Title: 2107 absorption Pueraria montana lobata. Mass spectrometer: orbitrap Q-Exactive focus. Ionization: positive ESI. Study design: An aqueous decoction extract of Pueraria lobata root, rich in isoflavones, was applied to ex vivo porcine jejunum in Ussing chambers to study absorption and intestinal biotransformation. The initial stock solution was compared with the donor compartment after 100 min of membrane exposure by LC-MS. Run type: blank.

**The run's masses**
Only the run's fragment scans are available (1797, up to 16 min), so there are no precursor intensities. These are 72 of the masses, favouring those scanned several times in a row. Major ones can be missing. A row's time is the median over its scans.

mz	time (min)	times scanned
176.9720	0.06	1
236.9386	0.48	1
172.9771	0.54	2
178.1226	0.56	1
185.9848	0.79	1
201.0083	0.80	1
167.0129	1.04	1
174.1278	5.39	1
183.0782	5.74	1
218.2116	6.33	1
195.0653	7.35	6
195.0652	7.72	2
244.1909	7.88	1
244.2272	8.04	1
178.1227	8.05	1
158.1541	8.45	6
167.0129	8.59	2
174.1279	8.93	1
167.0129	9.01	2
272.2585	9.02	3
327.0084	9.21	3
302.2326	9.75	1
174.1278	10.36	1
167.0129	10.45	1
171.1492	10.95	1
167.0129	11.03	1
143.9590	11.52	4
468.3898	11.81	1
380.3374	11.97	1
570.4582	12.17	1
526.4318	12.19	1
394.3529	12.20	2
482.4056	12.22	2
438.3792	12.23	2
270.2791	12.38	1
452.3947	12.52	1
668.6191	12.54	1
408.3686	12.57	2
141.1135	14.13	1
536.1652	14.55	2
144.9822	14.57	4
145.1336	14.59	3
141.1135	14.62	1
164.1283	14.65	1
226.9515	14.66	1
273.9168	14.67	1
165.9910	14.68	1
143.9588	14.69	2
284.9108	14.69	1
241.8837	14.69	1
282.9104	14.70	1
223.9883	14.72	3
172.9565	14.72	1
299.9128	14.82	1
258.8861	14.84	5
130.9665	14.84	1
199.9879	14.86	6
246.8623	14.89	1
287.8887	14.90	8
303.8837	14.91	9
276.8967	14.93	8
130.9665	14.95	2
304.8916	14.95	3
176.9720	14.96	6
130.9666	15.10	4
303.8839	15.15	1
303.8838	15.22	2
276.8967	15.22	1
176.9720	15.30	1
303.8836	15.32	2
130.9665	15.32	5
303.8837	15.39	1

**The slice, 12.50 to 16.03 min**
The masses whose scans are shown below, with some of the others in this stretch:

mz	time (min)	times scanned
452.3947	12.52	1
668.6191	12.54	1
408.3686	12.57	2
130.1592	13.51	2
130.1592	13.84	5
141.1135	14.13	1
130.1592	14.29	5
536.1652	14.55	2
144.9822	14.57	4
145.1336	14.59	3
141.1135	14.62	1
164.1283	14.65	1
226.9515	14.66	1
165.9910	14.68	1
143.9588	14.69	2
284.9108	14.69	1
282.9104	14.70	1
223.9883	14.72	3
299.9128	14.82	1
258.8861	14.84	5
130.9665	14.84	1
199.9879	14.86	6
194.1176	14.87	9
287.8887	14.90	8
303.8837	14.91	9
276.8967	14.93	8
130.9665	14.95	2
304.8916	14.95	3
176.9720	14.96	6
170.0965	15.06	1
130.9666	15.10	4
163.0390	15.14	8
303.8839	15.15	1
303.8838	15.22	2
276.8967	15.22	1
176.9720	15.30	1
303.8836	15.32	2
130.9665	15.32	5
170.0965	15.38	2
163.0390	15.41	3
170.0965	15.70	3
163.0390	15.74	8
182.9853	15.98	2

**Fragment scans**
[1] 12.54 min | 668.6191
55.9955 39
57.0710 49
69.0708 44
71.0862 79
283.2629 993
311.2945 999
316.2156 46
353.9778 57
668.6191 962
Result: Best ion formula, uncertain: C41H82NO5+.
Peak formulas, by exact mass:
  m/z 69.0708 C5H9+
  m/z 71.0862 C5H11+
  m/z 283.2629 C18H35O2+
  m/z 311.2945 C20H39O2+
  m/z 668.6191 C41H82NO5+ precursor

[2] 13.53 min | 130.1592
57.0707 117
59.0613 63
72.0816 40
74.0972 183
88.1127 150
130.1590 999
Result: Ion formula C8H20N+; adduct and structure open. Confidence 1.00. Likely class: Organonitrogen compounds.
Peak formulas, by exact mass:
  m/z 57.0707 C4H9+ (loss of C4H11N)
  m/z 72.0816 C4H10N+ (loss of C4H10)
  m/z 74.0972 C4H12N+ (loss of C4H8)
  m/z 88.1127 C5H14N+ (loss of C3H6)
  m/z 130.1590 C8H20N+ precursor

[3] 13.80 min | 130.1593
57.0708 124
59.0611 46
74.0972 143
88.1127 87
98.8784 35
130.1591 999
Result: Ion formula C8H20N+; adduct and structure open. Confidence 1.00. Likely class: Organonitrogen compounds.
Peak formulas, by exact mass:
  m/z 57.0708 C4H9+ (loss of C4H11N)
  m/z 74.0972 C4H12N+ (loss of C4H8)
  m/z 88.1127 C5H14N+ (loss of C3H6)
  m/z 130.1591 C8H20N+ precursor

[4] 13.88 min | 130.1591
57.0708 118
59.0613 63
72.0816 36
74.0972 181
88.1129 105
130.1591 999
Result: Ion formula C8H20N+; adduct and structure open. Confidence 1.00. Likely class: Organonitrogen compounds.
Peak formulas, by exact mass:
  m/z 57.0708 C4H9+ (loss of C4H11N)
  m/z 72.0816 C4H10N+ (loss of C4H10)
  m/z 74.0972 C4H12N+ (loss of C4H8)
  m/z 88.1129 C5H14N+ (loss of C3H6)
  m/z 130.1591 C8H20N+ precursor

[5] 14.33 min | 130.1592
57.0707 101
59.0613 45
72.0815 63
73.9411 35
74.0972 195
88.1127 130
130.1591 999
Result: Ion formula C8H20N+; adduct and structure open. Confidence 1.00. Likely class: Organonitrogen compounds.
Peak formulas, by exact mass:
  m/z 57.0707 C4H9+ (loss of C4H11N)
  m/z 72.0815 C4H10N+ (loss of C4H10)
  m/z 74.0972 C4H12N+ (loss of C4H8)
  m/z 88.1127 C5H14N+ (loss of C3H6)
  m/z 130.1591 C8H20N+ precursor

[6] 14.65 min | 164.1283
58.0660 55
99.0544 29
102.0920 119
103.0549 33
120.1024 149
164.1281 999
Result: Ion formula C7H18NO3+; adduct and structure open. Confidence 0.99.
Chance of each structure:
  tris(2-hydroxyethyl)-methylazanium, C[N+](CCO)(CCO)CCO as [M]+ 28%
  1-[2-[2-(methylamino)ethoxy]ethoxy]ethanol, CNCCOCCOC(C)O as [M+H]+ 7%
  none of these 65%
Peak formulas, by exact mass:
  m/z 58.0660 C3H8N+
  m/z 102.0920 C5H12NO+ (loss of C2H6O2)
  m/z 120.1024 C5H14NO2+ (loss of C2H4O)
  m/z 164.1281 C7H18NO3+ precursor

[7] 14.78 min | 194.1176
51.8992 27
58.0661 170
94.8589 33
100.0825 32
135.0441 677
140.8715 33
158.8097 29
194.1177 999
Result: Ion C11H16NO2+, likely [M+H]+ of C11H15NO2; structure open. Confidence 0.96.
Chance of each structure for C11H15NO2 [M+H]+:
  1,3-Benzodioxolylbutanamine, CCC(N)Cc1ccc2c(c1)OCO2 12%
  none of these 88%
Peak formulas, by exact mass:
  m/z 58.0661 C3H8N+
  m/z 135.0441 C8H7O2+ (loss of C3H9N)
  m/z 194.1177 C11H16NO2+ precursor

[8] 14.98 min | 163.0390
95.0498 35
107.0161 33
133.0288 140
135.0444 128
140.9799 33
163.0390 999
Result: Ion C9H7O3+, likely [M+H]+ of C9H6O3; structure open. Confidence 0.94.
Chance of each structure:
  4-Methylphthalic anhydride, Cc1ccc2c(c1)C(=O)OC2=O as [M+H]+ 47%
  3-hydroxy-4-methoxy-3H-2-benzofuran-1-one, COc1cccc2c1C(O)OC2=O as [M+H-H2O]+ 6%
  none of these 47%
Peak formulas, by exact mass:
  m/z 133.0288 C8H5O2+ (loss of CH2O)
  m/z 135.0444 C8H7O2+ (loss of CO)
  m/z 163.0390 C9H7O3+ precursor

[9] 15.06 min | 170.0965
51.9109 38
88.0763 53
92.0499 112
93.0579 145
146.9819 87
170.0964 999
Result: Ion formula C12H12N+; adduct and structure open. Confidence 1.00. Likely class: Benzene and substituted derivatives.
Peak formulas, by exact mass:
  m/z 92.0499 C6H6N+ (loss of C6H6)
  m/z 93.0579 C6H7N+•
  m/z 170.0964 C12H12N+ precursor

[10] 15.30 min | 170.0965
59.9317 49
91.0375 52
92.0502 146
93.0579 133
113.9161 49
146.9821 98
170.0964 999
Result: Ion formula C12H12N+; adduct and structure open. Confidence 1.00. Likely class: Benzene and substituted derivatives.
Peak formulas, by exact mass:
  m/z 92.0502 C6H6N+ (loss of C6H6)
  m/z 93.0579 C6H7N+•
  m/z 170.0964 C12H12N+ precursor

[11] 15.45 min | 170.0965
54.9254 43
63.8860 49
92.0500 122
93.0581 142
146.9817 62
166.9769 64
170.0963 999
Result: Ion formula C12H12N+; adduct and structure open. Confidence 1.00. Likely class: Benzene and substituted derivatives.
Peak formulas, by exact mass:
  m/z 92.0500 C6H6N+ (loss of C6H6)
  m/z 93.0581 C6H7N+•
  m/z 170.0963 C12H12N+ precursor

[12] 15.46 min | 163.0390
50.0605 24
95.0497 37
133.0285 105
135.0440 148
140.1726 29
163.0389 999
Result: Ion C9H7O3+, likely [M+H]+ of C9H6O3; structure open. Confidence 0.94.
Chance of each structure:
  4-Methylphthalic anhydride, Cc1ccc2c(c1)C(=O)OC2=O as [M+H]+ 42%
  3-hydroxy-4-methoxy-3H-2-benzofuran-1-one, COc1cccc2c1C(O)OC2=O as [M+H-H2O]+ 3%
  none of these 55%
Peak formulas, by exact mass:
  m/z 133.0285 C8H5O2+ (loss of CH2O)
  m/z 135.0440 C8H7O2+ (loss of CO)
  m/z 163.0389 C9H7O3+ precursor

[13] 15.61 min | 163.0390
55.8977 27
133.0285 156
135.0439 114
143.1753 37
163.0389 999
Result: Ion formula C9H7O3+; adduct and structure open. Confidence 0.99.
Peak formulas, by exact mass:
  m/z 133.0285 C8H5O2+ (loss of CH2O)
  m/z 135.0439 C8H7O2+ (loss of CO)
  m/z 163.0389 C9H7O3+ precursor

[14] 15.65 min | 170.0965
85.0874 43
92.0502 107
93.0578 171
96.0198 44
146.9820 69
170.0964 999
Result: Ion formula C12H12N+; adduct and structure open. Confidence 1.00. Likely class: Benzene and substituted derivatives.
Peak formulas, by exact mass:
  m/z 92.0502 C6H6N+ (loss of C6H6)
  m/z 93.0578 C6H7N+•
  m/z 170.0964 C12H12N+ precursor

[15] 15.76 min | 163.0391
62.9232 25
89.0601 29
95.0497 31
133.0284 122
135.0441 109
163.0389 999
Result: Ion C9H7O3+, likely [M+H]+ of C9H6O3; structure open. Confidence 0.94.
Chance of each structure:
  4-Methylphthalic anhydride, Cc1ccc2c(c1)C(=O)OC2=O as [M+H]+ 48%
  3-hydroxy-4-methoxy-3H-2-benzofuran-1-one, COc1cccc2c1C(O)OC2=O as [M+H-H2O]+ 7%
  none of these 45%
Peak formulas, by exact mass:
  m/z 133.0284 C8H5O2+ (loss of CH2O)
  m/z 135.0441 C8H7O2+ (loss of CO)
  m/z 163.0389 C9H7O3+ precursor

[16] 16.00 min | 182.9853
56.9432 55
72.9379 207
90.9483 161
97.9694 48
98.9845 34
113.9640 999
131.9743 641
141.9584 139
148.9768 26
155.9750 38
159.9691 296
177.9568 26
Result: Reads as inorganic or metal-containing ion. Confidence 0.80.

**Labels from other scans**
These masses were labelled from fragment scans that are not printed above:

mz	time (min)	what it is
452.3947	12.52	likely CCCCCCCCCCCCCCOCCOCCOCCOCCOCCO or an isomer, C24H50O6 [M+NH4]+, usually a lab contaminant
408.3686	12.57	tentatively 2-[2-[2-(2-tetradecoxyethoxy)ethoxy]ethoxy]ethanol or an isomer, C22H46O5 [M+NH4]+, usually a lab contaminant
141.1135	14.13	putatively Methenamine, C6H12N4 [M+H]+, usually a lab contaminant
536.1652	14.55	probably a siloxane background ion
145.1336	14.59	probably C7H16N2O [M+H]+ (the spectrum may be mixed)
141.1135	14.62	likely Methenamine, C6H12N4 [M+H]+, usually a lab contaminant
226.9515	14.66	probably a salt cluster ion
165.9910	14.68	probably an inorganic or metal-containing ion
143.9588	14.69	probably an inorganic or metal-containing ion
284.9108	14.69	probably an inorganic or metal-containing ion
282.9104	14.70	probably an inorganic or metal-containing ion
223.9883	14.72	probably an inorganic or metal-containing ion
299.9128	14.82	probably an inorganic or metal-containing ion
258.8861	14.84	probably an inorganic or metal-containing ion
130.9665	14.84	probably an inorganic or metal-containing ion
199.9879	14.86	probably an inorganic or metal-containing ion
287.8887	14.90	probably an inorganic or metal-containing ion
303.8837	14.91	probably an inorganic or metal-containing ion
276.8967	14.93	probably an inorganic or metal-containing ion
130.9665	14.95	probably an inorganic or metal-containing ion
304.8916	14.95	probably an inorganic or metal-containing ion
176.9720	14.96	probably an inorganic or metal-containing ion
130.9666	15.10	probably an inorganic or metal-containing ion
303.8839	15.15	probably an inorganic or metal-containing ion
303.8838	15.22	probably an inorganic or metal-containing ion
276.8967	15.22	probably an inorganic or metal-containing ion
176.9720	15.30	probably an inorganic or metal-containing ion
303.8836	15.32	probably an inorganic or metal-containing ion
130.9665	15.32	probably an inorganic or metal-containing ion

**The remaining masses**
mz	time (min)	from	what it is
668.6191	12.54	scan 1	tentatively C41H82NO5+
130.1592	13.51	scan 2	C8H20N+
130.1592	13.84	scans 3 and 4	C8H20N+
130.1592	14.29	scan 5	C8H20N+
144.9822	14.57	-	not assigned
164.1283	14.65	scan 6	C7H18NO3+
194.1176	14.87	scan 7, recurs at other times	probably C11H15NO2 [M+H]+ (perhaps background, or a peak's tail)
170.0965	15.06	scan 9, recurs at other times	C12H12N+ (perhaps background, or a peak's tail)
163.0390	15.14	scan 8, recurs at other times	probably C9H6O3 [M+H]+ (perhaps background, or a peak's tail)
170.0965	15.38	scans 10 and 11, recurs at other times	C12H12N+ (perhaps background, or a peak's tail)
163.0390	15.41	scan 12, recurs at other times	probably C9H6O3 [M+H]+ (perhaps background, or a peak's tail)
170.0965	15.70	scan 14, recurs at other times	C12H12N+ (perhaps background, or a peak's tail)
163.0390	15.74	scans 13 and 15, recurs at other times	probably C9H6O3 [M+H]+ (perhaps background, or a peak's tail)
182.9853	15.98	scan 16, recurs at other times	probably an inorganic or metal-containing ion (perhaps background, or a peak's tail)